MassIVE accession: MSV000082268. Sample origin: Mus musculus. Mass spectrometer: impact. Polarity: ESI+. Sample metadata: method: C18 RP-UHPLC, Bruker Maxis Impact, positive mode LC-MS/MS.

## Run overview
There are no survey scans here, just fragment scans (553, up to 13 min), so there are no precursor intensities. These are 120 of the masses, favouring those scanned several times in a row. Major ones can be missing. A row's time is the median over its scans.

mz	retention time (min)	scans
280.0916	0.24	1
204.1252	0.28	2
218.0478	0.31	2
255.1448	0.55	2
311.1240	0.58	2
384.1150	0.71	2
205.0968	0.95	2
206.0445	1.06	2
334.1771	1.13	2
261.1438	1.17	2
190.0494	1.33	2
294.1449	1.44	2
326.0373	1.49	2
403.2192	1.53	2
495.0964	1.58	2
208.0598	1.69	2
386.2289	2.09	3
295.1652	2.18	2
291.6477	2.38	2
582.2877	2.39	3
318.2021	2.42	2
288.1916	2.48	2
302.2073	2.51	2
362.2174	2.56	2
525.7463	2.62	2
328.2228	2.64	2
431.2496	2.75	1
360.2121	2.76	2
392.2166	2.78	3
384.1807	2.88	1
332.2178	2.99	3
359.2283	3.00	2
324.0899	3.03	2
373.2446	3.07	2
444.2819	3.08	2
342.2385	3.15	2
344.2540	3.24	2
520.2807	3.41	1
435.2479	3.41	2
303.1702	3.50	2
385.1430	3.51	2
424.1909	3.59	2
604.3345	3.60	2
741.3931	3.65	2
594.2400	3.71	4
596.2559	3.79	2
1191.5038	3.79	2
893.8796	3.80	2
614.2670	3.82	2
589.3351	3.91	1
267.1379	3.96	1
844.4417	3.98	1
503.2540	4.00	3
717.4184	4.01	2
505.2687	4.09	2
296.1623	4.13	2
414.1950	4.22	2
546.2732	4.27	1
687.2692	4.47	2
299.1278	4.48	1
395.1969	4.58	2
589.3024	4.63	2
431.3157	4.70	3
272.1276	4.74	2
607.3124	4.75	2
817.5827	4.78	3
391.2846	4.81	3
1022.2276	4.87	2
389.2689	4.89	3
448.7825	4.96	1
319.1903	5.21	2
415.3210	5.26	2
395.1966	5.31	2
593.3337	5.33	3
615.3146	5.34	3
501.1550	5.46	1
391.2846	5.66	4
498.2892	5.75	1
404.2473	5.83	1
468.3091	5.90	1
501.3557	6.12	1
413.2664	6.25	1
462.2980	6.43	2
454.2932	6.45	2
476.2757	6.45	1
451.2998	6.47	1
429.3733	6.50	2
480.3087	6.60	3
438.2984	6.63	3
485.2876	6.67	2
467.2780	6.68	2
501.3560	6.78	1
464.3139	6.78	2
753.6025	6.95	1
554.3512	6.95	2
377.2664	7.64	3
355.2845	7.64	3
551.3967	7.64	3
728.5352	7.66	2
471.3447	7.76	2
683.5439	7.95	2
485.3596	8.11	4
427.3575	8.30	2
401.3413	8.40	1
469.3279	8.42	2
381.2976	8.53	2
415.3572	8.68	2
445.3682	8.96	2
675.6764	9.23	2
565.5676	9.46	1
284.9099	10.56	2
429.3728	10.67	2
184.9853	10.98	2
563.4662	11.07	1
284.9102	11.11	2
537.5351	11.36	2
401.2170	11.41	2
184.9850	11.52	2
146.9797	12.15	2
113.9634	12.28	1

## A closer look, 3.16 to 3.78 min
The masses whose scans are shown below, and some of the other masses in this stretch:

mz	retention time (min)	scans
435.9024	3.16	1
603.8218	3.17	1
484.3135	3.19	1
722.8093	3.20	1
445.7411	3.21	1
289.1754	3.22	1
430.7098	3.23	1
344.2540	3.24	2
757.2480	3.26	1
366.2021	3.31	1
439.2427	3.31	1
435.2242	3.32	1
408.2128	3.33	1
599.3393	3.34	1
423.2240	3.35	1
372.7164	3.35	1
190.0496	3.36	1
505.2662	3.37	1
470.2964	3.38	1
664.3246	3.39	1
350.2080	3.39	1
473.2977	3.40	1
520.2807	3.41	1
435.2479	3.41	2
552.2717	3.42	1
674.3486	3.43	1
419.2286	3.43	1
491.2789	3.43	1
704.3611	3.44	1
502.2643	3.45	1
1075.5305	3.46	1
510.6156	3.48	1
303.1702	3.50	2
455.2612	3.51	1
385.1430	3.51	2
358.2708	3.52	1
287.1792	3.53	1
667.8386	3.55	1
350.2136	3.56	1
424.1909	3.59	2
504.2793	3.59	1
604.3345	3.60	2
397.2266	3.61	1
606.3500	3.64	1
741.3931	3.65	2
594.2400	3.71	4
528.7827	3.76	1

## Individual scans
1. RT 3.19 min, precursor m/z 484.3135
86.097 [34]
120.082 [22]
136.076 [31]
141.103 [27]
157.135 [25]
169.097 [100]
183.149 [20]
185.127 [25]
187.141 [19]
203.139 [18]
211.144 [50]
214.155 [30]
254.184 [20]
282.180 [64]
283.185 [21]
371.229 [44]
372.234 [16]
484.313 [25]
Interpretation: C23H42N5O6+; most likely C23H41N5O6 as [M+H]+. No structure assigned. Likely class: Polypeptides.
Fragment ions: 86.097: C5H12N+ | 136.076: C8H10NO+ | 141.103: C7H13N2O+ | 169.097: C8H13N2O2+ | 183.149: C10H19N2O+ | 203.139: C9H19N2O3+ | 211.144: C11H19N2O2+ | 214.155: C10H20N3O2+ | 282.180: C14H24N3O3+ | 484.313: C23H42N5O6+ (precursor)

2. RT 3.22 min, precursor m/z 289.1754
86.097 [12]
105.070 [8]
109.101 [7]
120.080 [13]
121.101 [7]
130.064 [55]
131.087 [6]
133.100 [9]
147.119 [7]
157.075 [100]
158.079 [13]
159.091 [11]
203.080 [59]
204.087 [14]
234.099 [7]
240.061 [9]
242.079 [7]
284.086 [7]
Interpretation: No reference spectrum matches. Formula: undetermined. Small ions: 121.101 C9H13+, 109.101 C8H13+, 105.070 C8H9+.

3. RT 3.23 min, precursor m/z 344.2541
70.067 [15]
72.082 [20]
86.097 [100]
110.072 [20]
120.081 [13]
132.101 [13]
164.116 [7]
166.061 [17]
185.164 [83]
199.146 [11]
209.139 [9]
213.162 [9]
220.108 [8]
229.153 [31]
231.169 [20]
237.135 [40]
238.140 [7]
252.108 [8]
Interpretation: Best ion formula, uncertain: C17H34N3O4+.
Fragment ions: 86.097: C5H12N+ | 110.072: C5H8N3+ | 120.081: C8H10N+ | 166.061: C7H8N3O2+ | 185.164: C10H21N2O+ | 229.153: C11H21N2O3+

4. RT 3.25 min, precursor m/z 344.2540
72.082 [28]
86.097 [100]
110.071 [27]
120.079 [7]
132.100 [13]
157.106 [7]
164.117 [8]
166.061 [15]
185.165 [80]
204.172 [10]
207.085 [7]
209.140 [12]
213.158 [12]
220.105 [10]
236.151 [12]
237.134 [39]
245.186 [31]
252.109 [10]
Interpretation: C17H34N3O4+; most likely C17H33N3O4 as [M+H]+. No structure assigned.
Fragment ions: 86.097: C5H12N+ | 110.071: C5H8N3+ | 164.117: C9H14N3+ | 166.061: C7H8N3O2+ | 185.165: C10H21N2O+ | 209.140: C12H19NO2+• | 245.186: C12H25N2O3+ (loss of C5H9NO)

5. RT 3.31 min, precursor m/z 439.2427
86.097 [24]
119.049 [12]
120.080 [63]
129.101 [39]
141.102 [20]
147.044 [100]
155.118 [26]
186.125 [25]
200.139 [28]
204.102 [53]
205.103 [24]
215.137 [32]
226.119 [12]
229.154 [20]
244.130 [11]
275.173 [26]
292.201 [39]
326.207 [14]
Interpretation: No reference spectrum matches. Formula: undetermined. Small ions: 155.118 C8H15N2O+, 141.102 C7H13N2O+, 120.080 C8H10N+. Often a marker: 120.080 (phenylalanine immonium); isomers are possible.

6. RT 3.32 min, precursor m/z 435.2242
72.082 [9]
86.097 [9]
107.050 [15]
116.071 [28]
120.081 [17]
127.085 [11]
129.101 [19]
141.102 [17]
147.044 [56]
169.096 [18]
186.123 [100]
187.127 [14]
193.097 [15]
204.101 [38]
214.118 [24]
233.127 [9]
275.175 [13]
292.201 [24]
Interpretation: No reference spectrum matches. Formula: undetermined. Small ions: 141.102 C7H13N2O+, 120.081 C8H10N+, 116.071 C5H10NO2+, 86.097 C5H12N+. Often a marker: 120.081 (phenylalanine immonium); isomers are possible.

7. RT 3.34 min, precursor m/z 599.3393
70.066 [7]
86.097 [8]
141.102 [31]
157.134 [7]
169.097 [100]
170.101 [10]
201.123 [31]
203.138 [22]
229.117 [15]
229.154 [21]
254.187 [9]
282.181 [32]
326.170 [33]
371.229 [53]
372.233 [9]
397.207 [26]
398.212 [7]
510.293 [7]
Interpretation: C27H47N6O9+; most likely C27H46N6O9 as [M+H]+. No structure assigned. Likely class: Polypeptides.
Fragment ions: 70.066: C4H8N+ | 86.097: C5H12N+ | 141.102: C7H13N2O+ | 157.134: C8H17N2O+ | 169.097: C8H13N2O2+ | 201.123: C9H17N2O3+ | 203.138: C9H19N2O3+ | 229.117: C10H17N2O4+ | 229.154: C11H21N2O3+ | 254.187: C13H24N3O2+ | 282.181: C14H24N3O3+ | 326.170: C15H24N3O5+ | 397.207: C18H29N4O6+

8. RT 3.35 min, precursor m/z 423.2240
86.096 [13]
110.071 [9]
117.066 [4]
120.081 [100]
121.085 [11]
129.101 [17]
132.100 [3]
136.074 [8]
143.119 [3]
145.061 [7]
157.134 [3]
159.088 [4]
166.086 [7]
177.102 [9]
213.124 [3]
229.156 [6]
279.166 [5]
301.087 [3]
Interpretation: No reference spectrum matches. Formula: undetermined. Small ions: 120.081 C8H10N+, 86.096 C5H12N+. Often a marker: 120.081 (phenylalanine immonium); isomers are possible.

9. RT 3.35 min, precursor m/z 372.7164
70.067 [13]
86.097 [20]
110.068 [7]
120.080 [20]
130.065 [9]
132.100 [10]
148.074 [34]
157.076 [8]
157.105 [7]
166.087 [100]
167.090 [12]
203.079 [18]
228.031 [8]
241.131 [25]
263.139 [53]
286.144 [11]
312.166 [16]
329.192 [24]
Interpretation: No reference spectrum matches. Formula: undetermined. Small ions: 157.076 C10H9N2+, 130.065 C9H8N+.

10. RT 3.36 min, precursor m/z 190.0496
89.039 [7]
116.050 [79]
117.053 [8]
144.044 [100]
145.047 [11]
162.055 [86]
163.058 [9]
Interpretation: C10H7NO3, seen as [M+H]+. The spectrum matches Kynurenic acid, O=C(O)c1cc(=O)c2ccccc2[nH]1 (MSI level 2). Class: Organoheterocyclic compounds > Quinolines and derivatives.
Fragment ions: 89.039: C7H5+ | 116.050: C8H6N+ (loss of C2H2O3) | 144.044: C9H6NO+ (loss of CH2O2) | 162.055: C9H8NO2+ (loss of CO)

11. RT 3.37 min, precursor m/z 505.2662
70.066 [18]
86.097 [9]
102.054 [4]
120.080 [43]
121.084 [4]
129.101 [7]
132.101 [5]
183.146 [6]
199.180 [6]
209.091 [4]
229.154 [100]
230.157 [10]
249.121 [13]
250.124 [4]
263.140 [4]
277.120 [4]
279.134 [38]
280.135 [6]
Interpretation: C25H37N4O7+; most likely C25H36N4O7 as [M+H]+. No structure assigned.
Fragment ions: 86.097: C5H12N+ | 120.080: C8H10N+ | 129.101: C6H13N2O+ | 199.180: C11H23N2O+ | 229.154: C11H21N2O3+ | 279.134: C14H19N2O4+

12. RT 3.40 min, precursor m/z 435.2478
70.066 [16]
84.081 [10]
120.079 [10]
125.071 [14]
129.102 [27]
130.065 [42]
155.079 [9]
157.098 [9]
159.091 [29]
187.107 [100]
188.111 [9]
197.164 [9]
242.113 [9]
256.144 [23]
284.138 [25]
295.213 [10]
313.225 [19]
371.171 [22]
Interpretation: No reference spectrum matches. Formula: undetermined. Small ions: 159.091 C10H11N2+, 130.065 C9H8N+, 129.102 C6H13N2O+, 125.071 C6H9N2O+, 84.081 C5H10N+. Often a marker: 159.091 (tryptophan immonium), 130.065 (indole methylene); isomers are possible.

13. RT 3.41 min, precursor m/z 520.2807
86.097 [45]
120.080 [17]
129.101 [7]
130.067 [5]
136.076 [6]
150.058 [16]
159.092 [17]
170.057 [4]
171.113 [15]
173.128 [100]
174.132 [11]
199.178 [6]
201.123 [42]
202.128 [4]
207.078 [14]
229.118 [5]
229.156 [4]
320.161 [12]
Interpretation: C22H42N5O7S+; most likely C22H41N5O7S as [M+H]+. No structure assigned. Likely class: Polypeptides.
Fragment ions: 86.097: C5H12N+ | 120.080: C8H10N+ | 136.076: C8H10NO+ | 150.058: C5H12NO2S+ | 159.092: C10H11N2+ | 171.113: C8H15N2O2+ | 173.128: C8H17N2O2+ | 201.123: C9H17N2O3+ | 229.118: C10H17N2O4+

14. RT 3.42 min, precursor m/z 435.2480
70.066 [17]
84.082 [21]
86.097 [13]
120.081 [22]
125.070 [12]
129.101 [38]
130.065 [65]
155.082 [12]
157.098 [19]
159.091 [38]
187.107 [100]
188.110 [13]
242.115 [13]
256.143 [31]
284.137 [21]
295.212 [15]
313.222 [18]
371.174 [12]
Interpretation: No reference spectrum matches. Formula: undetermined. Small ions: 159.091 C10H11N2+, 155.082 C7H11N2O2+, 130.065 C9H8N+, 120.081 C8H10N+. Often a marker: 159.091 (tryptophan immonium), 130.065 (indole methylene), 120.081 (phenylalanine immonium); isomers are possible.

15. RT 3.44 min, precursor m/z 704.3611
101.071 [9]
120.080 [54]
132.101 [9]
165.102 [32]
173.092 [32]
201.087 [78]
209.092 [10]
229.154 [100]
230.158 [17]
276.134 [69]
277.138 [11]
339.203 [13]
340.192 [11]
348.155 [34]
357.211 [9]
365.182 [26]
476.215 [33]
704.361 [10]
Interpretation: C33H50N7O10+; most likely C33H49N7O10 as [M+H]+. No structure assigned. Likely class: Polypeptides.
Fragment ions: 101.071: C4H9N2O+ | 120.080: C8H10N+ | 132.101: C6H14NO2+ | 165.102: C9H13N2O+ | 173.092: C7H13N2O3+ | 201.087: C8H13N2O4+ | 209.092: C10H13N2O3+ | 229.154: C11H21N2O3+ | 276.134: C14H18N3O3+ | 339.203: C16H27N4O4+ | 340.192: C21H26NO3+ | 704.361: C33H50N7O10+ (precursor)

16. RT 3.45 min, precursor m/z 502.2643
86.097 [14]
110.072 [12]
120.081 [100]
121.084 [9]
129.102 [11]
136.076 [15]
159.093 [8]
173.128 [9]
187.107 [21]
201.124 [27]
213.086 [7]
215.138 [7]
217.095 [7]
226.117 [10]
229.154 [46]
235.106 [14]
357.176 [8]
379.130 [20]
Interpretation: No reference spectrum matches. Formula: undetermined. Small ions: 136.076 C8H10NO+, 120.081 C8H10N+. Often a marker: 120.081 (phenylalanine immonium); isomers are possible.

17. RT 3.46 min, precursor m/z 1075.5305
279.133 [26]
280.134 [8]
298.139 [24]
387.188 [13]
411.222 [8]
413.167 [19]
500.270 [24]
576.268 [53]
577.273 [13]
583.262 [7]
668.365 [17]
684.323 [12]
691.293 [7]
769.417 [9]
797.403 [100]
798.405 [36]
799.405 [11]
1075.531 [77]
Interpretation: Best ion formula, uncertain: C50H79N10O12S2+. Another ion of the same compound would help confirm this.

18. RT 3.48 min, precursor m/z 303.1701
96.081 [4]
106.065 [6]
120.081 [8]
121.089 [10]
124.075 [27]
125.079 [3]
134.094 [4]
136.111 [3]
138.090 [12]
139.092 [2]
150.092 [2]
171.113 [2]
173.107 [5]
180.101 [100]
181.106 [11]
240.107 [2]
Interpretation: Best ion formula, uncertain: C17H23N2O3+.
Fragment ions: 106.065: C7H8N+ | 120.081: C8H10N+ | 121.089: C8H11N+• | 124.075: C7H10NO+ | 138.090: C8H12NO+ | 173.107: C11H13N2+ | 180.101: C10H14NO2+

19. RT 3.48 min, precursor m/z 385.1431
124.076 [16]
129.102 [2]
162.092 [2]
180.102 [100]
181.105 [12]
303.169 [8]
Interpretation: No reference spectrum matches. Formula candidates: C17H25N2O6S+, score 0.30. Small ions: 124.076 C7H10NO+.

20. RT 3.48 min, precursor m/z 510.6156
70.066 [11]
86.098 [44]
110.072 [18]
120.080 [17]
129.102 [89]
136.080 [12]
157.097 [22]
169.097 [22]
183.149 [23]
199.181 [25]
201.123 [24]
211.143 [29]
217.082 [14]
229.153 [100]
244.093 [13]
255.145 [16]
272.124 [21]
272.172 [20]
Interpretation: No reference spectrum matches. Formula: undetermined. Small ions: 157.097 C7H13N2O2+, 120.080 C8H10N+. Often a marker: 120.080 (phenylalanine immonium); isomers are possible.

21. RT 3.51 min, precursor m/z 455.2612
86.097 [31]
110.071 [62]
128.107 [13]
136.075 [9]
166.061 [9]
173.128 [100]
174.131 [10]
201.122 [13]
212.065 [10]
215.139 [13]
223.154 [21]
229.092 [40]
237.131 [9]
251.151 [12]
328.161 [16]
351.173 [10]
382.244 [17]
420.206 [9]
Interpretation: Best ion formula, uncertain: C20H35N6O6+. Likely class: Polypeptides.
Fragment ions: 86.097: C5H12N+ | 110.071: C5H8N3+ | 128.107: C7H14NO+ | 136.075: C8H10NO+ | 166.061: C7H8N3O2+ | 173.128: C8H17N2O2+ | 212.065: C8H10N3O4+ | 215.139: C10H19N2O3+ | 229.092: C8H13N4O4+ | 237.131: C6H17N6O4+ | 251.151: C12H19N4O2+ | 328.161: C13H22N5O5+ | 382.244: C18H32N5O4+ (loss of C2H3NO2)

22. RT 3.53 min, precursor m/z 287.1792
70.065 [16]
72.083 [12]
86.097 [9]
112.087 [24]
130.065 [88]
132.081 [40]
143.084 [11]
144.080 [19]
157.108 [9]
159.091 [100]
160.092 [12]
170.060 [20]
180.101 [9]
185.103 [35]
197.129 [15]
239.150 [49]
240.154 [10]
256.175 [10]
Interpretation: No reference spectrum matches. Formula: undetermined. Small ions: 86.097 C5H12N+, 70.065 C4H8N+. Often a marker: 70.065 (proline immonium); isomers are possible.

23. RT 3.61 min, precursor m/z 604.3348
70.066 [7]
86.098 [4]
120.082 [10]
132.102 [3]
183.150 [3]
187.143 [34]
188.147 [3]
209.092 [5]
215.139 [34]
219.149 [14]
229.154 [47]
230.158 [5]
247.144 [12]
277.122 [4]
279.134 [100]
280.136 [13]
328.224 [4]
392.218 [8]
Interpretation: Best ion formula, uncertain: C30H46N5O8+.
Fragment ions: 120.082: C8H10N+ | 187.143: C9H19N2O2+ | 209.092: C10H13N2O3+ | 215.139: C10H19N2O3+ | 219.149: C13H19N2O+ | 229.154: C11H21N2O3+ | 247.144: C14H19N2O2+ | 279.134: C14H19N2O4+ | 392.218: C20H30N3O5+

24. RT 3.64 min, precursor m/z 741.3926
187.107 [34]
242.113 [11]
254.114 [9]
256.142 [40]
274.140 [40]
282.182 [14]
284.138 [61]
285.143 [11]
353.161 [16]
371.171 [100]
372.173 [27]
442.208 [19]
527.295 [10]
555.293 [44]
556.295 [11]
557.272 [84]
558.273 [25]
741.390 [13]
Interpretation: C36H53N8O9+; most likely C36H52N8O9 as [M+H]+. No structure assigned. Likely class: Polypeptides.
Fragment ions: 187.107: C8H15N2O3+ | 242.113: C10H16N3O4+ | 284.138: C16H18N3O2+ | 353.161: C19H21N4O3+ | 741.390: C36H53N8O9+ (precursor)
Candidates for C36H52N8O9 [M+H]+, with the chance of each: CCC(C)C(NC(=O)C(C)N)C(=O)N1CCCC1C(=O)NC(Cc1c[nH]c2ccccc12)C(=O)NC(CO)C(=O)N1CCCC1C(=O)NC(C)C(=O)O (in silico) (0.12) | something else (0.88)

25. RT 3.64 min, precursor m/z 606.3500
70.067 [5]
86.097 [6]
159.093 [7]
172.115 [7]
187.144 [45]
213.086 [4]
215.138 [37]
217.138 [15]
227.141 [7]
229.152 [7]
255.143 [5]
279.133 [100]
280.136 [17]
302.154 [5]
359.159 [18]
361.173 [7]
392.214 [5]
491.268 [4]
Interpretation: C30H48N5O8+; most likely C30H47N5O8 as [M+H]+. No structure assigned. Likely class: Polypeptides.
Fragment ions: 187.144: C9H19N2O2+ | 213.086: C9H13N2O4+ | 255.143: C10H23O7+ | 279.133: C14H19N2O4+ | 359.159: C19H23N2O5+ | 392.214: C15H30N5O7+

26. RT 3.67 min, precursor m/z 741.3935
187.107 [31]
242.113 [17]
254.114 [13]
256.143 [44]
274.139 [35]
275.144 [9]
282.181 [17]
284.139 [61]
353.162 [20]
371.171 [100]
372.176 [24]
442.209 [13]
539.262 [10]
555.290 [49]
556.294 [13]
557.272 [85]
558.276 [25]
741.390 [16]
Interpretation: C36H53N8O9+; most likely C36H52N8O9 as [M+H]+. No structure assigned. Likely class: Polypeptides.
Fragment ions: 187.107: C8H15N2O3+ | 242.113: C10H16N3O4+ | 274.139: C11H20N3O5+ | 282.181: C14H24N3O3+ | 284.139: C16H18N3O2+ | 555.290: C28H39N6O6+ | 741.390: C36H53N8O9+ (precursor)
Candidates for C36H52N8O9 [M+H]+, with the chance of each: CCC(C)C(NC(=O)C(C)N)C(=O)N1CCCC1C(=O)NC(Cc1c[nH]c2ccccc12)C(=O)NC(CO)C(=O)N1CCCC1C(=O)NC(C)C(=O)O (in silico) (0.12) | something else (0.88)

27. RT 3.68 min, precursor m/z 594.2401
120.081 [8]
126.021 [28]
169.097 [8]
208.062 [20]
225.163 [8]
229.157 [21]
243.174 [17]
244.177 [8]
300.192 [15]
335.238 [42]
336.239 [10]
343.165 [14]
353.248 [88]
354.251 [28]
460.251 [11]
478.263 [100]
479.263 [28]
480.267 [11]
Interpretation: C26H44NO10S2+; most likely C26H43NO10S2 as [M+H]+. No structure assigned. Likely class: Steroids and steroid derivatives.
Fragment ions: 120.081: C8H10N+ | 126.021: C2H8NO3S+ | 225.163: C17H21+ | 243.174: C17H23O+ | 335.238: C24H31O+ | 353.248: C24H33O2+ | 460.251: C22H38NO9+ | 479.263: C26H39O8+
Candidates for C26H43NO10S2 [M+H]+, with the chance of each: CC(CCC(=O)NCCS(=O)(=O)O)C1CCC2C3C(=O)CC4CC(OS(=O)(=O)O)CCC4(C)C3CC(O)C12C (in silico) (0.07) | CC(CCC(=O)NCCS(=O)(=O)O)C1CCC2C3C(OS(=O)(=O)O)CC4CC(=O)CCC4(C)C3CC(O)C12C (in silico) (0.05) | something else (0.88)

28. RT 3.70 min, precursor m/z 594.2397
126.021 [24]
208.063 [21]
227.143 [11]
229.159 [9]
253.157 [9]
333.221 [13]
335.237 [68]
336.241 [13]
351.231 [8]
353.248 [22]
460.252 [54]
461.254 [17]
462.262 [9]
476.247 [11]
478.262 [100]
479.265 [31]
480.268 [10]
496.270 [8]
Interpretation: C26H44NO10S2+; most likely C26H43NO10S2 as [M+H]+. No structure assigned. Likely class: Steroids and steroid derivatives.
Fragment ions: 126.021: C2H8NO3S+ | 208.063: C7H14NO4S+ | 227.143: C16H19O+ | 229.159: C16H21O+ | 333.221: C24H29O+ | 335.237: C24H31O+ | 351.231: C24H31O2+ | 353.248: C24H33O2+ | 478.262: C22H40NO10+ | 496.270: C26H42NO6S+ (loss of H2O4S)
Candidates for C26H43NO10S2 [M+H]+, with the chance of each: CC(CCC(=O)NCCS(=O)(=O)O)C1CCC2C3C(=O)CC4CC(OS(=O)(=O)O)CCC4(C)C3CC(O)C12C (in silico) (0.04) | CC(CCC(=O)NCCS(=O)(=O)O)C1CCC2C3C(OS(=O)(=O)O)CC4CC(=O)CCC4(C)C3CC(O)C12C (in silico) (0.03) | CC(CCC(=O)NCCS(=O)(=O)O)C1CCC2C3C(O)CC4CC(=O)CCC4(C)C3CC(OS(=O)(=O)O)C12C (in silico) (0.03) | something else (0.90)

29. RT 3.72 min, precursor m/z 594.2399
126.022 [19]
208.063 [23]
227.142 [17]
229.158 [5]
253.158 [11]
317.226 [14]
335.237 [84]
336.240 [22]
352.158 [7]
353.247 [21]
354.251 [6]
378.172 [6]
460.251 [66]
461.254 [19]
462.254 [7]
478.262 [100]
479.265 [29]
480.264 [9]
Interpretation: C26H44NO10S2+; most likely C26H43NO10S2 as [M+H]+. No structure assigned. Likely class: Steroids and steroid derivatives.
Fragment ions: 126.022: C2H8NO3S+ | 208.063: C7H14NO4S+ | 227.142: C16H19O+ | 229.158: C16H21O+ | 253.158: C18H21O+ | 317.226: C24H29+ | 335.237: C24H31O+ | 352.158: C18H26NO4S+ | 353.247: C24H33O2+ | 378.172: C20H28NO4S+ | 460.251: C22H38NO9+ | 478.262: C22H40NO10+
Candidates for C26H43NO10S2 [M+H]+, with the chance of each: CC(CCC(=O)NCCS(=O)(=O)O)C1CCC2C3C(=O)CC4CC(OS(=O)(=O)O)CCC4(C)C3CC(O)C12C (in silico) (0.04) | CC(CCC(=O)NCCS(=O)(=O)O)C1CCC2C3C(OS(=O)(=O)O)CC4CC(=O)CCC4(C)C3CC(O)C12C (in silico) (0.03) | CC(CCC(=O)NCCS(=O)(=O)O)C1CCC2C3C(O)CC4CC(=O)CCC4(C)C3CC(OS(=O)(=O)O)C12C (in silico) (0.03) | something else (0.90)

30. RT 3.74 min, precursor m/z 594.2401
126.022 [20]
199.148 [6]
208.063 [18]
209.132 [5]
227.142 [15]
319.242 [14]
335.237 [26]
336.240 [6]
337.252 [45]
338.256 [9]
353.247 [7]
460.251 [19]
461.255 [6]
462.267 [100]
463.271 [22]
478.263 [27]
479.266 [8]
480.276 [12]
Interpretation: Best ion formula, uncertain: C26H44NO10S2+. Likely class: Steroids and steroid derivatives.
Fragment ions: 126.022: C2H8NO3S+ | 199.148: C15H19+ | 208.063: C7H14NO4S+ | 209.132: C16H17+ | 227.142: C16H19O+ | 319.242: C24H31+ | 335.237: C24H31O+ | 337.252: C24H33O+ | 353.247: C24H33O2+ | 462.267: C22H40NO9+

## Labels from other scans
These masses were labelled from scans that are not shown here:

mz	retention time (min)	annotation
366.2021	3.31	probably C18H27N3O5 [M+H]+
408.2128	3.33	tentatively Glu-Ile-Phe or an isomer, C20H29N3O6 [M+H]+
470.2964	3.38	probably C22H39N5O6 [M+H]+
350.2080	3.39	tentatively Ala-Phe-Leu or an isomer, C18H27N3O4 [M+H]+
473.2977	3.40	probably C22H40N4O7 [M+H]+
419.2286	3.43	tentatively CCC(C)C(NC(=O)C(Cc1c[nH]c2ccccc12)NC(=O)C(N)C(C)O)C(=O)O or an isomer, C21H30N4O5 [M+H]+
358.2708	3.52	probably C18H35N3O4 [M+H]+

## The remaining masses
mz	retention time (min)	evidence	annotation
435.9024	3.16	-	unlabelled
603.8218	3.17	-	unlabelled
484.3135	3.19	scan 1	probably C23H41N5O6 [M+H]+
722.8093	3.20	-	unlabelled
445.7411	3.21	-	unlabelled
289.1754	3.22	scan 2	unlabelled
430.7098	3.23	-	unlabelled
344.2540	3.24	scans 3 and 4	probably C17H33N3O4 [M+H]+
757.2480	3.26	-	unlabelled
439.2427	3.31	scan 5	unlabelled
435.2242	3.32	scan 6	unlabelled
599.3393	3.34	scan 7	probably C27H46N6O9 [M+H]+
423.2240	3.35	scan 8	unlabelled
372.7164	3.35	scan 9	unlabelled
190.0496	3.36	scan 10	putatively Kynurenic acid, C10H7NO3 [M+H]+
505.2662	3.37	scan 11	probably C25H36N4O7 [M+H]+
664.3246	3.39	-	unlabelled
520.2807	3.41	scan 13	probably C22H41N5O7S [M+H]+
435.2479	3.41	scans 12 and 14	unlabelled
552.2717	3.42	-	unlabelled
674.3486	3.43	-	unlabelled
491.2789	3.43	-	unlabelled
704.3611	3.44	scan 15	probably C33H49N7O10 [M+H]+
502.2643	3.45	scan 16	unlabelled
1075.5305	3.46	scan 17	tentatively C50H79N10O12S2+
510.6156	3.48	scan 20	unlabelled
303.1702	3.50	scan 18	tentatively C17H23N2O3+
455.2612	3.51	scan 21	tentatively C20H35N6O6+
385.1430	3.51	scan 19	unlabelled
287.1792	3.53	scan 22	unlabelled
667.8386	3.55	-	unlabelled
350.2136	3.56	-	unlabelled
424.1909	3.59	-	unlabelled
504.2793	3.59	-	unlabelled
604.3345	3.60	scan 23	tentatively C30H46N5O8+
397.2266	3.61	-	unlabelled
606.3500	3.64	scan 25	probably C30H47N5O8 [M+H]+
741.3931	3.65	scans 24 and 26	probably C36H52N8O9 [M+H]+
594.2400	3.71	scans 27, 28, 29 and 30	probably C26H43NO10S2 [M+H]+
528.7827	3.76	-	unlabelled